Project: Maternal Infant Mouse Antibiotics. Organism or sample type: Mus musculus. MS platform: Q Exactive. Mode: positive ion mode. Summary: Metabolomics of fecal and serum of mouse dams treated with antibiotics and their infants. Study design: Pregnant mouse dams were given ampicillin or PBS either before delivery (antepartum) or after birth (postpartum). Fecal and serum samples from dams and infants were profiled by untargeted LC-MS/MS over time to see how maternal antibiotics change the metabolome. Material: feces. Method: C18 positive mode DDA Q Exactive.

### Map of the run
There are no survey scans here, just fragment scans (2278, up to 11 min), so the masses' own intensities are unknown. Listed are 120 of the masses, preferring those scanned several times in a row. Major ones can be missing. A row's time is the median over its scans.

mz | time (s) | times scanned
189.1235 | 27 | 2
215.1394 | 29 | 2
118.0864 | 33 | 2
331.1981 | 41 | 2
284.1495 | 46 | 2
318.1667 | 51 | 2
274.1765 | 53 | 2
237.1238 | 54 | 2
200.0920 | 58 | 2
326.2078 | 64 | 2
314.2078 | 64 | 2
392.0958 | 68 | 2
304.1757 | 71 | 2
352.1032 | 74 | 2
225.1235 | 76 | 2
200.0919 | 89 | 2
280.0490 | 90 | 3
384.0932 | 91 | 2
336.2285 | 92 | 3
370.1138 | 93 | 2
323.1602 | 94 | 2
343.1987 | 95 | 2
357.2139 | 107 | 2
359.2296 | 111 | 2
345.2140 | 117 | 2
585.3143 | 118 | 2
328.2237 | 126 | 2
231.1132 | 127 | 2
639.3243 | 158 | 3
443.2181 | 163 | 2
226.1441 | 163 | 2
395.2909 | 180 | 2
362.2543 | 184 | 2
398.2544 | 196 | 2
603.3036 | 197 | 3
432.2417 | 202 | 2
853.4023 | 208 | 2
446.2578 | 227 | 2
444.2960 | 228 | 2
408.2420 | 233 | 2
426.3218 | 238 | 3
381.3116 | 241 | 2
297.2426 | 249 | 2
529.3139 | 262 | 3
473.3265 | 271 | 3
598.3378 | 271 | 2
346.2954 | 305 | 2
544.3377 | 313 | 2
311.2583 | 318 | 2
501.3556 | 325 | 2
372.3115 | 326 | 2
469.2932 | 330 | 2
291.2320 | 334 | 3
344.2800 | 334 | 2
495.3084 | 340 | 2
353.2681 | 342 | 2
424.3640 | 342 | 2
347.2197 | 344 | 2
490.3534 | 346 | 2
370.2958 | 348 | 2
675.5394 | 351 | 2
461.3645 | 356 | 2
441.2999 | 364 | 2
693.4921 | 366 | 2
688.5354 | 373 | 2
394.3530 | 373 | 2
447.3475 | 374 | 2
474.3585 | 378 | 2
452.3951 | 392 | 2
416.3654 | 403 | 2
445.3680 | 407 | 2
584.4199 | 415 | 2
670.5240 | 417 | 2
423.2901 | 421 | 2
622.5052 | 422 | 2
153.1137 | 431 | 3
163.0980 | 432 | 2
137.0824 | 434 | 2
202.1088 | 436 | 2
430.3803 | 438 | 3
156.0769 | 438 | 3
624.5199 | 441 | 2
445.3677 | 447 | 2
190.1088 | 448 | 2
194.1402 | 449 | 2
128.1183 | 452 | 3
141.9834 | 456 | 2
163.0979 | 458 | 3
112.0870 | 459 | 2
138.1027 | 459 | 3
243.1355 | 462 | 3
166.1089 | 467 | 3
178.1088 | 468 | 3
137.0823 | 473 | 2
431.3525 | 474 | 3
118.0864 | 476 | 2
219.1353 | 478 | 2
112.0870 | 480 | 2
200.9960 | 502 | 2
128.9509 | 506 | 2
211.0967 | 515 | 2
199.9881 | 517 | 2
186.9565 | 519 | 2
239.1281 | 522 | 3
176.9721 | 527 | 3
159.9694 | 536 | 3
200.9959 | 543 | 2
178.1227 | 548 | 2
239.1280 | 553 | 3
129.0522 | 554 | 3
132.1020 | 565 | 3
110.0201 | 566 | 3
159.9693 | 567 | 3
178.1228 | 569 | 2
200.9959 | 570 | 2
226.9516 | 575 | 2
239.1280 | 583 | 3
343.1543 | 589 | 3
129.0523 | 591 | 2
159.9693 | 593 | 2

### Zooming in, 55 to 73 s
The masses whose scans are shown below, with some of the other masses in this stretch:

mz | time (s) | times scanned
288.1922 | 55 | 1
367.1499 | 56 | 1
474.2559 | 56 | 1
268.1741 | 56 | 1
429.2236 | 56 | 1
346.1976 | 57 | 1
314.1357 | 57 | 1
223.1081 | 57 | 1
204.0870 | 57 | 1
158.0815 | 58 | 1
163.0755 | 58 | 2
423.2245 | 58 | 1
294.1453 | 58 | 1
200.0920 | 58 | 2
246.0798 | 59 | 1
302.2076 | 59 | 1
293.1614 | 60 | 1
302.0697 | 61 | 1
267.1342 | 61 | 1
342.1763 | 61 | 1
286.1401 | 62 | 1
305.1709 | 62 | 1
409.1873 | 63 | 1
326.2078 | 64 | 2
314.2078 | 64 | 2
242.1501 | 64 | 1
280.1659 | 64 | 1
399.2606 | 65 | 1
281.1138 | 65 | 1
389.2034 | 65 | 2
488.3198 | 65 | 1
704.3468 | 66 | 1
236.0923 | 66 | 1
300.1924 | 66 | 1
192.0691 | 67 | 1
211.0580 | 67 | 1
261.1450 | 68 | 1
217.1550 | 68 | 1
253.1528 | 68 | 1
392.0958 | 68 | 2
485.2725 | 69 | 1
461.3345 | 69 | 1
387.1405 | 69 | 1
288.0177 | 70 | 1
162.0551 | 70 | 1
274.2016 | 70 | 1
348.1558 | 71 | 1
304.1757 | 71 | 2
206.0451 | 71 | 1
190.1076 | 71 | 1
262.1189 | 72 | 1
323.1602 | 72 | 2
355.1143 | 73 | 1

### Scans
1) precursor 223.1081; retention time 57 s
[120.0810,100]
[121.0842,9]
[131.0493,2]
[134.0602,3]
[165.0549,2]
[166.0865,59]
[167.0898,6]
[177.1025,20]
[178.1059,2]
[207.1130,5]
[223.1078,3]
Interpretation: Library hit: Glycyl-L-phenylalanine; C11H14N2O3; [M+H]+; NCC(=O)NC(Cc1ccccc1)C(=O)O.
Peak formulas, by exact mass: 120.0810 C8H10N+ phenylalanine immonium | 131.0493 C9H7O+ (loss of C2H8N2O2) | 165.0549 C9H9O3+ (loss of C2H6N2) | 166.0865 C9H12NO2+ (*NC(Cc1ccccc1)C(=O)O) | 177.1025 C10H13N2O+ (loss of CH2O2) | 223.1078 C11H15N2O3+ precursor

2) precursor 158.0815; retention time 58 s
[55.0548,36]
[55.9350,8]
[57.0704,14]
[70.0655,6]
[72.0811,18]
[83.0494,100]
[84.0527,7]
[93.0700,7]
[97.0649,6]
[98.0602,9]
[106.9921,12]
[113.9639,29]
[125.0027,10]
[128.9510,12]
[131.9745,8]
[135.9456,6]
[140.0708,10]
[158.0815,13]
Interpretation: Ion formula C7H12NO3+; adduct and structure open. Possibly formed in the source.
Peak formulas, by exact mass: 55.0548 C4H7+ | 57.0704 C4H9+ | 70.0655 C4H8N+ (loss of C3H4O3) | 72.0811 C4H10N+ (loss of C3H2O3) | 83.0494 C5H7O+ (loss of C2H5NO2) | 97.0649 C6H9O+ (loss of CH3NO2) | 98.0602 C5H8NO+ (loss of C2H4O2) | 140.0708 C7H10NO2+ (loss of H2O) | 158.0815 C7H12NO3+ precursor

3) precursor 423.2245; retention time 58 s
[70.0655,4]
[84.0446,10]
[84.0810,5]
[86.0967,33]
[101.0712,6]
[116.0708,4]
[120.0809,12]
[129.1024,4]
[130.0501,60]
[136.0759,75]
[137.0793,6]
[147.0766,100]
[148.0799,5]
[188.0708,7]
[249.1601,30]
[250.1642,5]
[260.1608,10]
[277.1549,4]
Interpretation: Tentatively Tyr-Leu-Gln, CC(C)CC(NC(=O)C(N)Cc1ccc(O)cc1)C(=O)NC(CCC(N)=O)C(=O)O or a related isomer (C20H30N4O6, [M+H]+). Class: Polypeptides.
Candidates for C20H30N4O6 [M+H]+, with the chance of each: Tyr-Leu-Gln, CC(C)CC(NC(=O)C(N)Cc1ccc(O)cc1)C(=O)NC(CCC(N)=O)C(=O)O: 0.18 | something else: 0.82
Peak formulas, by exact mass: 70.0655 C4H8N+ | 84.0446 C4H6NO+ | 84.0810 C5H10N+ | 86.0967 C5H12N+ | 101.0712 C4H9N2O+ | 120.0809 C8H10N+ | 129.1024 C6H13N2O+ | 130.0501 C5H8NO3+ | 136.0759 C8H10NO+ | 147.0766 C5H11N2O3+ | 188.0708 C11H10NO2+ | 249.1601 C14H21N2O2+ | 260.1608 C11H22N3O4+

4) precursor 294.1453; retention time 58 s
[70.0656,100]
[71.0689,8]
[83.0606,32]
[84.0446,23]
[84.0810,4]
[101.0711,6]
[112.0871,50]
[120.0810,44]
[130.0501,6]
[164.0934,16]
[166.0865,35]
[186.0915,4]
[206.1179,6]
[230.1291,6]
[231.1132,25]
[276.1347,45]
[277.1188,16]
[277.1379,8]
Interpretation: Tentatively Gln-Phe, NC(=O)CCC(N)C(=O)NC(Cc1ccccc1)C(=O)O or a related isomer (C14H19N3O4, [M+H]+). Class: Carboxylic acids and derivatives.
Peak formulas, by exact mass: 70.0656 C4H8N+ | 83.0606 C4H7N2+ | 84.0446 C4H6NO+ | 84.0810 C5H10N+ | 101.0711 C4H9N2O+ | 112.0871 C5H10N3+ | 120.0810 C8H10N+ | 130.0501 C5H8NO3+ | 166.0865 C9H12NO2+ | 186.0915 C12H12NO+ | 206.1179 C12H16NO2+ (loss of C2H4N2O2) | 230.1291 C13H16N3O+ (loss of CH2O2 + H2O) | 231.1132 C13H15N2O2+ (loss of CH5NO2) | 276.1347 C14H18N3O3+ (loss of H2O) | 277.1188 C14H17N2O4+ (loss of NH3)

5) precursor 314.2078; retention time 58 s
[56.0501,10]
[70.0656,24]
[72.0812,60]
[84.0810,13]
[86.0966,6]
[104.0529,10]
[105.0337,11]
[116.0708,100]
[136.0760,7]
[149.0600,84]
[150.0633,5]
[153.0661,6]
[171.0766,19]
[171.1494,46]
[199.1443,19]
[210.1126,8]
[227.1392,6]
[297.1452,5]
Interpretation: Tentatively Val-Val-Pro, CC(C)C(N)C(=O)NC(C(=O)N1CCCC1C(=O)O)C(C)C or a related isomer (C15H27N3O4, [M+H]+).
Peak formulas, by exact mass: 56.0501 C3H6N+ | 70.0656 C4H8N+ | 72.0812 C4H10N+ | 84.0810 C5H10N+ | 86.0966 C5H12N+ | 105.0337 C7H5O+ | 116.0708 C5H10NO2+ | 136.0760 C8H10NO+ | 149.0600 C9H9O2+ | 153.0661 C7H9N2O2+ | 171.0766 C7H11N2O3+ | 171.1494 C9H19N2O+ | 199.1443 C10H19N2O2+ | 210.1126 C11H16NO3+ | 227.1392 C11H19N2O3+ (loss of C4H9NO)

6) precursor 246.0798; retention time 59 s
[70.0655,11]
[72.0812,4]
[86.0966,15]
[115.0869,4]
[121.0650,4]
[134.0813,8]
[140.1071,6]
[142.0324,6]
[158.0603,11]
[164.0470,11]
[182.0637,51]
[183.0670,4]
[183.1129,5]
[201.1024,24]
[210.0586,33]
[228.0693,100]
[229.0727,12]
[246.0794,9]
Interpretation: Ion C10H16NO4S+, likely [M+H]+ of C10H15NO4S; structure open.
Peak formulas, by exact mass: 70.0655 C4H8N+ | 72.0812 C4H10N+ | 86.0966 C5H12N+ | 121.0650 C8H9O+ | 134.0813 C5H12NO3+ | 140.1071 C8H14NO+ | 142.0324 C6H8NOS+ | 158.0603 C10H8NO+ | 164.0470 C9H8O3+• | 182.0637 C9H12NOS+ (loss of CH2O2 + H2O) | 210.0586 C10H12NO2S+ (loss of 2 H2O) | 228.0693 C10H14NO3S+ (loss of H2O) | 246.0794 C10H16NO4S+ precursor

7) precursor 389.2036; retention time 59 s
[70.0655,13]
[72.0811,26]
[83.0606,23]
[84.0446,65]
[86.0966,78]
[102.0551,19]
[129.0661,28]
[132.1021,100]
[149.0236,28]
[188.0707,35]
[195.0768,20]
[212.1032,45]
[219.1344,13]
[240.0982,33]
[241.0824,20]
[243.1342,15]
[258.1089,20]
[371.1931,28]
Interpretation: Ion C16H29N4O7+, likely [M+H]+ of C16H28N4O7; structure open.
Candidates for C16H28N4O7 [M+H]+, with the chance of each: Gln-Glu-Leu, CC(C)CC(NC(=O)C(CCC(=O)O)NC(=O)C(N)CCC(N)=O)C(=O)O: 0.34 | Gln-Glu-Ile, CCC(C)C(NC(=O)C(CCC(=O)O)NC(=O)C(N)CCC(N)=O)C(=O)O: 0.09 | Glu-Gln-Leu, CC(C)CC(NC(=O)C(CCC(N)=O)NC(=O)C(N)CCC(=O)O)C(=O)O: 0.08 | something else: 0.49
Peak formulas, by exact mass: 70.0655 C4H8N+ | 72.0811 C4H10N+ | 83.0606 C4H7N2+ | 84.0446 C4H6NO+ | 86.0966 C5H12N+ | 102.0551 C4H8NO2+ | 129.0661 C5H9N2O2+ | 132.1021 C6H14NO2+ | 149.0236 C8H5O3+ | 188.0707 C11H10NO2+ | 195.0768 C9H11N2O3+ | 212.1032 C9H14N3O3+ | 219.1344 C9H19N2O4+ | 240.0982 C10H14N3O4+ | 241.0824 C10H13N2O5+ | 243.1342 C11H19N2O4+ | 258.1089 C10H16N3O5+ | 371.1931 C16H27N4O6+ (loss of H2O)

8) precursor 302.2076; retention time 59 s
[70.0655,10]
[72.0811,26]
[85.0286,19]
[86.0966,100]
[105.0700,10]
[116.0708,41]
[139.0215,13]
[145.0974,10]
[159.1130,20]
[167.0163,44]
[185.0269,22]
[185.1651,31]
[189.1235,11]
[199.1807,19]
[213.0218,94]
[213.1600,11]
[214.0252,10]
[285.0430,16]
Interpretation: Ion C14H28N3O4+, likely [M+H]+ of C14H27N3O4; structure open.
Candidates for C14H27N3O4 [M+H]+, with the chance of each: Leu-Val-Ala, CC(C)CC(N)C(=O)NC(C(=O)NC(C)C(=O)O)C(C)C: 0.15 | Ile-Gly-Ile, CCC(C)C(N)C(=O)NCC(=O)NC(C(=O)O)C(C)CC: 0.09 | Ile-Val-Ala, CCC(C)C(N)C(=O)NC(C(=O)NC(C)C(=O)O)C(C)C: 0.06 | Leu-Ile-Gly, CCC(C)C(NC(=O)C(N)CC(C)C)C(=O)NCC(=O)O: 0.05 | something else: 0.65
Peak formulas, by exact mass: 70.0655 C4H8N+ | 72.0811 C4H10N+ | 85.0286 C4H5O2+ | 86.0966 C5H12N+ | 105.0700 C8H9+ | 116.0708 C5H10NO2+ | 145.0974 C6H13N2O2+ | 159.1130 C7H15N2O2+ | 185.1651 C10H21N2O+ | 189.1235 C8H17N2O3+ | 199.1807 C11H23N2O+ | 213.1600 C11H21N2O2+ (loss of C3H7NO2)

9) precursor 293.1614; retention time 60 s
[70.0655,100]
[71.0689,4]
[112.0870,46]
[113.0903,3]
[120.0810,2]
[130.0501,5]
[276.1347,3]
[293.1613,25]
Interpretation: Best ion formula, uncertain: C14H21N4O3+.
Peak formulas, by exact mass: 70.0655 C4H8N+ | 112.0870 C5H10N3+ | 130.0501 C5H8NO3+ | 293.1613 C14H21N4O3+ precursor

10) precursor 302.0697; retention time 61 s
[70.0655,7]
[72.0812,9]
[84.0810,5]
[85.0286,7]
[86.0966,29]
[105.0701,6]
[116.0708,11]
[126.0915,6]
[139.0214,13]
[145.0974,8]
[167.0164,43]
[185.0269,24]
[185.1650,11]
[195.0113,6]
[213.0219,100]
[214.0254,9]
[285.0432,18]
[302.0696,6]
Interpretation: Ion formula C12H16NO6S+; adduct and structure open.
Peak formulas, by exact mass: 70.0655 C4H8N+ | 72.0812 C4H10N+ | 84.0810 C5H10N+ | 85.0286 C4H5O2+ | 86.0966 C5H12N+ | 105.0701 C8H9+ | 116.0708 C5H10NO2+ | 126.0915 C7H12NO+ | 139.0214 C7H7OS+ | 167.0164 C8H7O2S+ | 185.0269 C8H9O3S+ | 195.0113 C9H7O3S+ | 213.0219 C9H9O4S+ (loss of C3H7NO2) | 285.0432 C12H13O6S+ (loss of NH3) | 302.0696 C12H16NO6S+ precursor

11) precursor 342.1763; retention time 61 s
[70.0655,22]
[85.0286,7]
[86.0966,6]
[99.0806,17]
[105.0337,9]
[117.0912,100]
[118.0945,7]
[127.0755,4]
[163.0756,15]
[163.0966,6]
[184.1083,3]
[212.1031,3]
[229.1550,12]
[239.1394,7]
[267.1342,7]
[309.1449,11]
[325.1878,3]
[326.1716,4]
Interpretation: Ion formula C13H28NO9+; adduct and structure open.
Peak formulas, by exact mass: 85.0286 C4H5O2+ | 99.0806 C6H11O+ | 105.0337 C7H5O+ | 117.0912 C6H13O2+ | 163.0756 C10H11O2+ | 163.0966 C7H15O4+

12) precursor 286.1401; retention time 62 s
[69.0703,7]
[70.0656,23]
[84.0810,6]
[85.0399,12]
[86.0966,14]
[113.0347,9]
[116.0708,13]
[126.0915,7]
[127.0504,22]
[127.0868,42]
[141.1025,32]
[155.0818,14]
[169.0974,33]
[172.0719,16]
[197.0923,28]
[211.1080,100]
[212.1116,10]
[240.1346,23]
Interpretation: Ion C12H20N3O5+, likely [M+H]+ of C12H19N3O5; structure open. Class: Carboxylic acids and derivatives.
Peak formulas, by exact mass: 69.0703 C5H9+ | 70.0656 C4H8N+ | 84.0810 C5H10N+ | 85.0399 C3H5N2O+ | 86.0966 C5H12N+ | 113.0347 C4H5N2O2+ | 116.0708 C5H10NO2+ | 126.0915 C7H12NO+ | 127.0504 C5H7N2O2+ | 127.0868 C6H11N2O+ | 141.1025 C7H13N2O+ | 155.0818 C7H11N2O2+ | 169.0974 C8H13N2O2+ | 172.0719 C6H10N3O3+ | 197.0923 C9H13N2O3+ (loss of C3H7NO2) | 211.1080 C10H15N2O3+ (loss of C2H5NO2) | 240.1346 C11H18N3O3+ (loss of CH2O2)

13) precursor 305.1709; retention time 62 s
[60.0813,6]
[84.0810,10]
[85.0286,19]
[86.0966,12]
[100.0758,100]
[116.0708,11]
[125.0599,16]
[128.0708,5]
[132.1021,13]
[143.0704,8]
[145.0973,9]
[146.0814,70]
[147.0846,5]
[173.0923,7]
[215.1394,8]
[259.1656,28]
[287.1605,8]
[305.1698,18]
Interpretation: Ion C13H25N2O6+, likely [M+H]+ of C13H24N2O6; structure open. Class: Carboxylic acids and derivatives.
Candidates for C13H24N2O6 [M+H]+, with the chance of each: CCC(C)C(NC(=O)C(NC(C)C(=O)O)C(C)O)C(=O)O (in silico): 0.05 | CCC(C)C(NC(=O)C(C)NC(C(=O)O)C(C)O)C(=O)O (in silico): 0.05 | something else: 0.90
Peak formulas, by exact mass: 60.0813 C3H10N+ | 84.0810 C5H10N+ | 85.0286 C4H5O2+ | 86.0966 C5H12N+ | 100.0758 C5H10NO+ | 116.0708 C5H10NO2+ | 125.0599 C7H9O2+ | 128.0708 C6H10NO2+ | 132.1021 C6H14NO2+ | 143.0704 C7H11O3+ | 145.0973 C6H13N2O2+ | 146.0814 C6H12NO3+ | 173.0923 C7H13N2O3+ | 215.1394 C10H19N2O3+ (loss of C3H6O3) | 259.1656 C12H23N2O4+ (loss of CH2O2) | 287.1605 C13H23N2O5+ (loss of H2O) | 305.1698 C13H25N2O6+ precursor

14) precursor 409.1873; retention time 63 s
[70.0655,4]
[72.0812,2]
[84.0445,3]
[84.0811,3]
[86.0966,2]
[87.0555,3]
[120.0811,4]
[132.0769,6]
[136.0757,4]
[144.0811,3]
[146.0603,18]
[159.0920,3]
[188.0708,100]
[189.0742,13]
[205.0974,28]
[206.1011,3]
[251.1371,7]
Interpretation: Ion formula C22H25N4O4+; adduct and structure open.
Peak formulas, by exact mass: 132.0769 C4H10N3O2+ | 146.0603 C9H8NO+ | 188.0708 C11H10NO2+ | 205.0974 C11H13N2O2+

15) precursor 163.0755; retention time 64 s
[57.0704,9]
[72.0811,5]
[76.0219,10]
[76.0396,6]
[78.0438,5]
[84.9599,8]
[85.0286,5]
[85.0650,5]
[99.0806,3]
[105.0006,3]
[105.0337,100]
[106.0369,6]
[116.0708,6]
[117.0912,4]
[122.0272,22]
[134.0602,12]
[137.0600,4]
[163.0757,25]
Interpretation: Ion C10H11O2+, likely [M+H]+ of C10H10O2; structure open.
Candidates, with the chance of each: CC(C)C(=O)c1ccc(O)c(O)c1 as [M+H-H2O]+: 0.17 | Allyl benzoate, C=CCOC(=O)c1ccccc1 as [M+H]+: 0.08 | Benzoylacetone, CC(=O)CC(=O)c1ccccc1 as [M+H]+: 0.06 | something else: 0.69
Peak formulas, by exact mass: 85.0286 C4H5O2+ (loss of C6H6) | 105.0337 C7H5O+ (loss of C3H6O) | 137.0600 C8H9O2+ (loss of C2H2) | 163.0757 C10H11O2+ precursor

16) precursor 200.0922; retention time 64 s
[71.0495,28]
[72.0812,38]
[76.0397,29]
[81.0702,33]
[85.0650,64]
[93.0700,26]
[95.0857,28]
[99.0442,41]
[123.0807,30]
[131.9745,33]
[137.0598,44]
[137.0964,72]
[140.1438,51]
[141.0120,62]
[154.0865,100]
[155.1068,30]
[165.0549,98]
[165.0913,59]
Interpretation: Ion formula C9H14NO4+; adduct and structure open.
Peak formulas, by exact mass: 71.0495 C4H7O+ | 72.0812 C4H10N+ | 76.0397 C2H6NO2+ | 81.0702 C6H9+ | 85.0650 C5H9O+ | 93.0700 C7H9+ | 95.0857 C7H11+ | 99.0442 C5H7O2+ | 123.0807 C8H11O+ (loss of CH3NO3) | 137.0598 C8H9O2+ (loss of CH5NO2) | 154.0865 C8H12NO2+ (loss of CH2O2) | 165.0549 C9H9O3+ (loss of H2O + NH3)

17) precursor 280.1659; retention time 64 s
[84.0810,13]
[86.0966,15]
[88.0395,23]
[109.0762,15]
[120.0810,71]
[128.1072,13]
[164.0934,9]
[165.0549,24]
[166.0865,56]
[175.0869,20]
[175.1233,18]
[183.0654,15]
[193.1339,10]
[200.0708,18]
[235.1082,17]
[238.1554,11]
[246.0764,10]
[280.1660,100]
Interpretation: Best ion formula, uncertain: C14H22N3O3+. This scan alone may not settle the call.
Peak formulas, by exact mass: 84.0810 C5H10N+ | 86.0966 C5H12N+ | 88.0395 C3H6NO2+ | 109.0762 C6H9N2+ | 120.0810 C8H10N+ | 128.1072 C7H14NO+ | 165.0549 C9H9O3+ | 166.0865 C9H12NO2+ | 175.0869 C10H11N2O+ | 175.1233 C11H15N2+ | 193.1339 C11H17N2O+ (loss of C3H5NO2) | 235.1082 C12H15N2O3+ (loss of C2H7N) | 238.1554 C12H20N3O2+ (loss of C2H2O) | 280.1660 C14H22N3O3+ precursor

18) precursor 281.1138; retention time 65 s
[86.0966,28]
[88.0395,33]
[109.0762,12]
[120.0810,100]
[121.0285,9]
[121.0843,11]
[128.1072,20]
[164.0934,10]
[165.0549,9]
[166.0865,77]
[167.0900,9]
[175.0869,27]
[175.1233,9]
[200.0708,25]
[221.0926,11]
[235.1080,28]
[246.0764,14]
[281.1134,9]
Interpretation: Formula C13H16N2O5, ion [M+H]+. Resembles Asp-Phe (NC(CC(=O)O)C(=O)NC(Cc1ccccc1)C(=O)O) but not peak for peak; possibly an isomer.
Peak formulas, by exact mass: 88.0395 C3H6NO2+ | 120.0810 C8H10N+ | 166.0865 C9H12NO2+ | 175.0869 C10H11N2O+ | 200.0708 C12H10NO2+ | 221.0926 C11H13N2O3+ (loss of C2H4O2) | 235.1080 C12H15N2O3+ (loss of CH2O2) | 246.0764 C13H12NO4+ (loss of H2O + NH3) | 281.1134 C13H17N2O5+ precursor

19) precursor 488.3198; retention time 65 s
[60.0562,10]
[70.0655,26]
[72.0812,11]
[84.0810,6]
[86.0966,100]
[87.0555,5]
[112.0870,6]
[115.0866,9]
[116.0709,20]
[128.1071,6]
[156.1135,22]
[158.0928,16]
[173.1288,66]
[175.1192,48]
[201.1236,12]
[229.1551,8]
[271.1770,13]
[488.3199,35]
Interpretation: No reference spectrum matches. Formula: undetermined. Small ions: 173.1288 C8H17N2O2+, 158.0928 C6H12N3O2+, 156.1135 C7H14N3O+, 128.1071 C7H14NO+, 116.0709 C5H10NO2+, 115.0866 C5H11N2O+, 112.0870 C5H10N3+, 87.0555 C3H7N2O+, 86.0966 C5H12N+, 84.0810 C5H10N+, 72.0812 C4H10N+, 70.0655 C4H8N+. Often a marker: 86.0966 (leucine or isoleucine immonium), 70.0655 (proline immonium); isomers are possible.

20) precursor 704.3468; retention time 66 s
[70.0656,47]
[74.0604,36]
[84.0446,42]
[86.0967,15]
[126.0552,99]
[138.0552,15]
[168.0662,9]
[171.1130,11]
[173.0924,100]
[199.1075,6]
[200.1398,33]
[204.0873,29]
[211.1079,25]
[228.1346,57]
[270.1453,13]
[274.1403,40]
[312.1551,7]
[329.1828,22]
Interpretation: Ion C29H50N7O13+, likely [M+H]+ of C29H49N7O13; structure open.
Peak formulas, by exact mass: 70.0656 C4H8N+ | 74.0604 C3H8NO+ | 84.0446 C4H6NO+ | 86.0967 C5H12N+ | 126.0552 C6H8NO2+ | 138.0552 C7H8NO2+ | 168.0662 C8H10NO3+ | 171.1130 C8H15N2O2+ | 173.0924 C7H13N2O3+ | 199.1075 C9H15N2O3+ | 200.1398 C9H18N3O2+ | 211.1079 C10H15N2O3+ | 228.1346 C10H18N3O3+ | 270.1453 C12H20N3O4+ | 274.1403 C11H20N3O5+ | 312.1551 C14H22N3O5+ | 329.1828 C14H25N4O5+

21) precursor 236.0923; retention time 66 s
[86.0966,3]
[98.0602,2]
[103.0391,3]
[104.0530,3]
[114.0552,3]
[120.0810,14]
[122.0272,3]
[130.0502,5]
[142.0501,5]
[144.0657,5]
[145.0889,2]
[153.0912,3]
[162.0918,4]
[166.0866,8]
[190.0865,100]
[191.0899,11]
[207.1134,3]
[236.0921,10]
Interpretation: Ion C12H14NO4+, likely [M+H]+ of C12H13NO4; structure open.
Peak formulas, by exact mass: 120.0810 C8H10N+ | 130.0502 C5H8NO3+ | 142.0501 C6H8NO3+ (loss of C6H6O) | 144.0657 C6H10NO3+ (loss of C6H4O) | 162.0918 C10H12NO+ (loss of C2H2O3) | 166.0866 C9H12NO2+ (loss of C3H2O2) | 190.0865 C11H12NO2+ (loss of CH2O2) | 236.0921 C12H14NO4+ precursor

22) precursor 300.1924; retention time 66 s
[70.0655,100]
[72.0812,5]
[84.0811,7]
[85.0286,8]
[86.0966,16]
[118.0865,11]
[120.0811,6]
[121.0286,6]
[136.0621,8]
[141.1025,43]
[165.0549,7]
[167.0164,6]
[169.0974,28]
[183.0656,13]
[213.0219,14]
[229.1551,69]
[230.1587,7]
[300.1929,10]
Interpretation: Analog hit: diprotin A | CCC(C)C(N)C(=O)N1CCCC1C(=O)NC(C(=O)O)C(C)CC | [M+H]+ | delta -42.0470 | -C3H6. Formula C14H25N3O4, [M+H]+. The scaffold is a hypothesis.
Peak formulas, by exact mass: 70.0655 C4H8N+ | 72.0812 C4H10N+ | 84.0811 C5H10N+ | 86.0966 C5H12N+ | 118.0865 C5H12NO2+ | 121.0286 C7H5O2+ | 141.1025 C7H13N2O+ | 169.0974 C8H13N2O2+ | 183.0656 C9H11O4+ | 229.1551 C11H21N2O3+ (loss of C3H5NO) | 300.1929 C14H26N3O4+ precursor

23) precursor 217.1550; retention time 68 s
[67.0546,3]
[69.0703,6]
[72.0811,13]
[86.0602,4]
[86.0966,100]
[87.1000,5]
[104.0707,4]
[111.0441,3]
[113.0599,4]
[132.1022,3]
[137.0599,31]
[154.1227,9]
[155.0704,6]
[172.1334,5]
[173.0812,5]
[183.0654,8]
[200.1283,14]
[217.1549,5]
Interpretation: Ion C10H21N2O3+, likely [M+H]+ of C10H20N2O3; structure open. Class: Carboxylic acids and derivatives.
Peak formulas, by exact mass: 69.0703 C5H9+ | 72.0811 C4H10N+ | 86.0966 C5H12N+ | 104.0707 C4H10NO2+ | 154.1227 C9H16NO+ (loss of CH5NO2) | 172.1334 C9H18NO2+ (loss of CH3NO) | 200.1283 C10H18NO3+ (loss of NH3) | 217.1549 C10H21N2O3+ precursor

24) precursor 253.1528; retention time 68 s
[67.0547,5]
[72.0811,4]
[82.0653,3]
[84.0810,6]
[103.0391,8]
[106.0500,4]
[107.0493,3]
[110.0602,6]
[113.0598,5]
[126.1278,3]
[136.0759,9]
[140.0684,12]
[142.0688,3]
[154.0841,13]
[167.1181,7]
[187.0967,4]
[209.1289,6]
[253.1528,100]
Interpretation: Best ion formula, uncertain: C11H22N2NaO3+. This ion alone may not settle the call.
Peak formulas, by exact mass: 67.0547 C5H7+ | 72.0811 C4H10N+ | 82.0653 C5H8N+ | 84.0810 C5H10N+ | 103.0391 C4H7O3+ | 106.0500 C3H8NO3+ | 107.0493 C7H7O+ | 110.0602 C6H8NO+ | 113.0598 C6H9O2+ | 126.1278 C8H16N+ | 136.0759 C8H10NO+ | 140.0684 C5H11NNaO2+ | 154.0841 C6H13NNaO2+ (loss of C5H9NO) | 167.1181 C9H15N2O+ | 253.1528 C11H22N2NaO3+ precursor

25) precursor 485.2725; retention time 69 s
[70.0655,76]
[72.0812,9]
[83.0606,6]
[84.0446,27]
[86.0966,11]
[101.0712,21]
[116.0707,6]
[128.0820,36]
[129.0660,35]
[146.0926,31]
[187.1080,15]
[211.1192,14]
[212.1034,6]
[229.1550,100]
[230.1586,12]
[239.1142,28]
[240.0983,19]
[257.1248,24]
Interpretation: Ion formula C21H37N6O7+; adduct and structure open.
Peak formulas, by exact mass: 70.0655 C4H8N+ | 72.0812 C4H10N+ | 83.0606 C4H7N2+ | 84.0446 C4H6NO+ | 86.0966 C5H12N+ | 101.0712 C4H9N2O+ | 116.0707 C5H10NO2+ | 128.0820 C5H10N3O+ | 129.0660 C5H9N2O2+ | 146.0926 C5H12N3O2+ | 187.1080 C8H15N2O3+ | 211.1192 C9H15N4O2+ | 212.1034 C9H14N3O3+ | 229.1550 C11H21N2O3+ | 239.1142 C10H15N4O3+ | 240.0983 C10H14N3O4+ | 257.1248 C10H17N4O4+

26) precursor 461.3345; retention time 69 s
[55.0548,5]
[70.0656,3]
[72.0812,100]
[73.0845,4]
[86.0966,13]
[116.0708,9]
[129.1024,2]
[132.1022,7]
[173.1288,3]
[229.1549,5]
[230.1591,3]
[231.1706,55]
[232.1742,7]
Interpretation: Ion formula C22H45N4O6+; adduct and structure open.
Peak formulas, by exact mass: 55.0548 C4H7+ | 72.0812 C4H10N+ | 86.0966 C5H12N+ | 116.0708 C5H10NO2+ | 132.1022 C6H14NO2+ | 229.1549 C11H21N2O3+ | 231.1706 C11H23N2O3+

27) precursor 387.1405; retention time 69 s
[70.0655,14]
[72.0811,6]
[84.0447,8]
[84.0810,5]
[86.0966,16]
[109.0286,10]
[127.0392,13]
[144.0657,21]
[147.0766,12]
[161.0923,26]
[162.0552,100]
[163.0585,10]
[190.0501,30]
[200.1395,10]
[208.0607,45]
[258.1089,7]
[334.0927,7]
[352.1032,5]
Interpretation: Ion C16H23N2O9+, likely [M+NH4]+ of C16H19NO9; structure open.
Peak formulas, by exact mass: 70.0655 C4H8N+ | 72.0811 C4H10N+ | 84.0447 C4H6NO+ | 84.0810 C5H10N+ | 86.0966 C5H12N+ | 109.0286 C6H5O2+ | 127.0392 C6H7O3+ | 144.0657 C6H10NO3+ | 147.0766 C5H11N2O3+ | 161.0923 C6H13N2O3+ | 162.0552 C9H8NO2+ | 190.0501 C10H8NO3+ | 208.0607 C10H10NO4+ | 334.0927 C16H16NO7+ (loss of 2 H2O + NH3) | 352.1032 C16H18NO8+ (loss of H2O + NH3)

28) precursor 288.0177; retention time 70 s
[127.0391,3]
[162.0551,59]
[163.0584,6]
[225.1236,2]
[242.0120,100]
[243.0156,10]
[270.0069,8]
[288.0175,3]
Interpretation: Ion C10H10NO7S+, likely [M+H]+ of C10H9NO7S; structure open.
Candidates for C10H9NO7S [M+H]+, with the chance of each: O=C(O)CC1C(=O)Nc2ccc(OS(=O)(=O)O)cc21 (in silico): 0.11 | something else: 0.89
Peak formulas, by exact mass: 162.0551 C9H8NO2+ | 242.0120 C9H8NO5S+ (loss of CH2O2) | 270.0069 C10H8NO6S+ (loss of H2O) | 288.0175 C10H10NO7S+ precursor

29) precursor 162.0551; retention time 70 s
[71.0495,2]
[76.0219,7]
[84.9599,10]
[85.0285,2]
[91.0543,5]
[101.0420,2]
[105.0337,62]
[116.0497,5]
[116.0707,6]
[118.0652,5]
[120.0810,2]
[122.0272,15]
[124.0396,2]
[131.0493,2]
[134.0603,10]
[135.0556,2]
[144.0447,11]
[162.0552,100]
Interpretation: Ion formula C9H8NO2+; adduct and structure open. This scan alone may not settle the call.
Peak formulas, by exact mass: 91.0543 C7H7+ (loss of C2HNO2) | 105.0337 C7H5O+ (loss of C2H3NO) | 116.0497 C8H6N+ (loss of CH2O2) | 118.0652 C8H8N+ (loss of CO2) | 124.0396 C6H6NO2+ (loss of C3H2) | 134.0603 C8H8NO+ (loss of CO) | 144.0447 C9H6NO+ (loss of H2O) | 162.0552 C9H8NO2+ precursor

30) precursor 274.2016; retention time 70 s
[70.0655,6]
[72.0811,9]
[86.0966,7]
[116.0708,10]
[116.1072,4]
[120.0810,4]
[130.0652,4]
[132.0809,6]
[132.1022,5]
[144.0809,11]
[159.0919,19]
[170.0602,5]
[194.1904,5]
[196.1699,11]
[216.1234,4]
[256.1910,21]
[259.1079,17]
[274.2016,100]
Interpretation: Ion C14H28NO4+, likely [M+H]+ of C14H27NO4; structure open.
Candidates for C14H27NO4 [M+H]+, with the chance of each: CC1NC(CCCCCC(O)CC(=O)O)CCC1O (in silico): 0.11 | something else: 0.89
Peak formulas, by exact mass: 70.0655 C4H8N+ | 72.0811 C4H10N+ | 86.0966 C5H12N+ | 116.0708 C5H10NO2+ | 116.1072 C6H14NO+ | 120.0810 C8H10N+ | 130.0652 C9H8N+ | 132.0809 C9H10N+ | 132.1022 C6H14NO2+ | 144.0809 C10H10N+ | 194.1904 C13H24N+ (loss of CH4O4) | 196.1699 C12H22NO+ (loss of C2H6O3) | 216.1234 C10H18NO4+ (loss of C4H10) | 256.1910 C14H26NO3+ (loss of H2O) | 274.2016 C14H28NO4+ precursor

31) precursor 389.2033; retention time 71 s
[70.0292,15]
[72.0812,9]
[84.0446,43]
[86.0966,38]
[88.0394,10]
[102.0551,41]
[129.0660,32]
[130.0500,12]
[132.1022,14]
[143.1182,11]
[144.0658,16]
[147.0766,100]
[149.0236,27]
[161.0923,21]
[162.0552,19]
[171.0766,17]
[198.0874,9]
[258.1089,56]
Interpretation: Tentatively Leu-Glu-Gln, CC(C)CC(N)C(=O)NC(CCC(=O)O)C(=O)NC(CCC(N)=O)C(=O)O or a related isomer (C16H28N4O7, [M+H]+).
Peak formulas, by exact mass: 70.0292 C3H4NO+ | 72.0812 C4H10N+ | 84.0446 C4H6NO+ | 86.0966 C5H12N+ | 88.0394 C3H6NO2+ | 102.0551 C4H8NO2+ | 129.0660 C5H9N2O2+ | 130.0500 C5H8NO3+ | 132.1022 C6H14NO2+ | 143.1182 C7H15N2O+ | 144.0658 C6H10NO3+ | 147.0766 C5H11N2O3+ | 149.0236 C8H5O3+ | 161.0923 C6H13N2O3+ | 162.0552 C9H8NO2+ | 171.0766 C7H11N2O3+ | 198.0874 C8H12N3O3+ | 258.1089 C10H16N3O5+

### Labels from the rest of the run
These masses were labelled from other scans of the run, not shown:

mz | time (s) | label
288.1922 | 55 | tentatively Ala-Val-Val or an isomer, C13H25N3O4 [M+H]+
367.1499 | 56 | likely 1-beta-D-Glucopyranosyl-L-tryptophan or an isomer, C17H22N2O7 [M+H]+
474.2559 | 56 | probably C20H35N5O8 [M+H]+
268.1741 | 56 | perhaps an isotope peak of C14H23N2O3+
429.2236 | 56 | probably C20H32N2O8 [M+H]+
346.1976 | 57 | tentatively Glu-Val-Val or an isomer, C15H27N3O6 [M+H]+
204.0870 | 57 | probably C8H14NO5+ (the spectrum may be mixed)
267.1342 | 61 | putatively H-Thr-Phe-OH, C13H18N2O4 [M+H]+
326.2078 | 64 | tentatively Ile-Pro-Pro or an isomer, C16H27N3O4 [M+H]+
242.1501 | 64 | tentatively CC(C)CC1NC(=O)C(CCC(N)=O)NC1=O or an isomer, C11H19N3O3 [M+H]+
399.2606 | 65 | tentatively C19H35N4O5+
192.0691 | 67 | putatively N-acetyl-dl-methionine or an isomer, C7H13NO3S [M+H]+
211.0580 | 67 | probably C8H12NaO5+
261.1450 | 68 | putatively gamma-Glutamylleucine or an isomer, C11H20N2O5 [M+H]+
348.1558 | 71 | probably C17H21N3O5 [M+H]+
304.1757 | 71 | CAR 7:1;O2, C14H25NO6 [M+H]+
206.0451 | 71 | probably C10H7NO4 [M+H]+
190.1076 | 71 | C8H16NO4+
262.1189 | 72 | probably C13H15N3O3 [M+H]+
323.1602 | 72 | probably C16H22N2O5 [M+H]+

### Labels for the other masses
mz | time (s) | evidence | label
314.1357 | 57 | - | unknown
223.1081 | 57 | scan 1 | putatively Glycyl-L-phenylalanine, C11H14N2O3 [M+H]+
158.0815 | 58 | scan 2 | C7H12NO3+
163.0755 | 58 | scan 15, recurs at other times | probably C10H10O2 [M+H]+ (perhaps background, or a peak's tail)
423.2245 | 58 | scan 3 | tentatively Tyr-Leu-Gln or an isomer, C20H30N4O6 [M+H]+
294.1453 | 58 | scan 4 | tentatively Gln-Phe or an isomer, C14H19N3O4 [M+H]+
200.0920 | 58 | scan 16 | C9H14NO4+
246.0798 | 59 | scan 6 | probably C10H15NO4S [M+H]+
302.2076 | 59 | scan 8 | probably C14H27N3O4 [M+H]+
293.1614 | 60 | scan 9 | tentatively C14H21N4O3+
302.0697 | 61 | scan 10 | C12H16NO6S+
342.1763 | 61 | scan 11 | C13H28NO9+
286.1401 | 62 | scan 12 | probably C12H19N3O5 [M+H]+
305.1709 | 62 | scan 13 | probably C13H24N2O6 [M+H]+
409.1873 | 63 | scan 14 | C22H25N4O4+
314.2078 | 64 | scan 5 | tentatively Val-Val-Pro or an isomer, C15H27N3O4 [M+H]+
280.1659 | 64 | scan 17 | tentatively C14H22N3O3+
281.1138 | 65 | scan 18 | tentatively Asp-Phe or an isomer, C13H16N2O5 [M+H]+
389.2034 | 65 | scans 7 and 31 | tentatively Leu-Glu-Gln or an isomer, C16H28N4O7 [M+H]+
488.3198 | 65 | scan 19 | unknown
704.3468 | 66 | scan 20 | probably C29H49N7O13 [M+H]+
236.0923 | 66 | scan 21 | probably C12H13NO4 [M+H]+
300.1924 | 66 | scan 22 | probably C14H25N3O4 [M+H]+
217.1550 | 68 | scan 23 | probably C10H20N2O3 [M+H]+
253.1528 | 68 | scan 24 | tentatively C11H22N2NaO3+
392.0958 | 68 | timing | probably [M+Na]+ of the molecule that gives 387.1405 (C16H19NO9)
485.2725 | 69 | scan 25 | C21H37N6O7+
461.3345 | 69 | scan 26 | C22H45N4O6+
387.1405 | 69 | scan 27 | probably C16H19NO9 [M+NH4]+
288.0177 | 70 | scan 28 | probably C10H9NO7S [M+H]+
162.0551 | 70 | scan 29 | probably C9H8NO2+
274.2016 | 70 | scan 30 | probably C14H27NO4 [M+H]+
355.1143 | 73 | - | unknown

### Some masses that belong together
- At 69 s, 2 masses probably come from one molecule, C16H19NO9: 387.1405 [M+NH4]+ and 392.0958 [M+Na]+.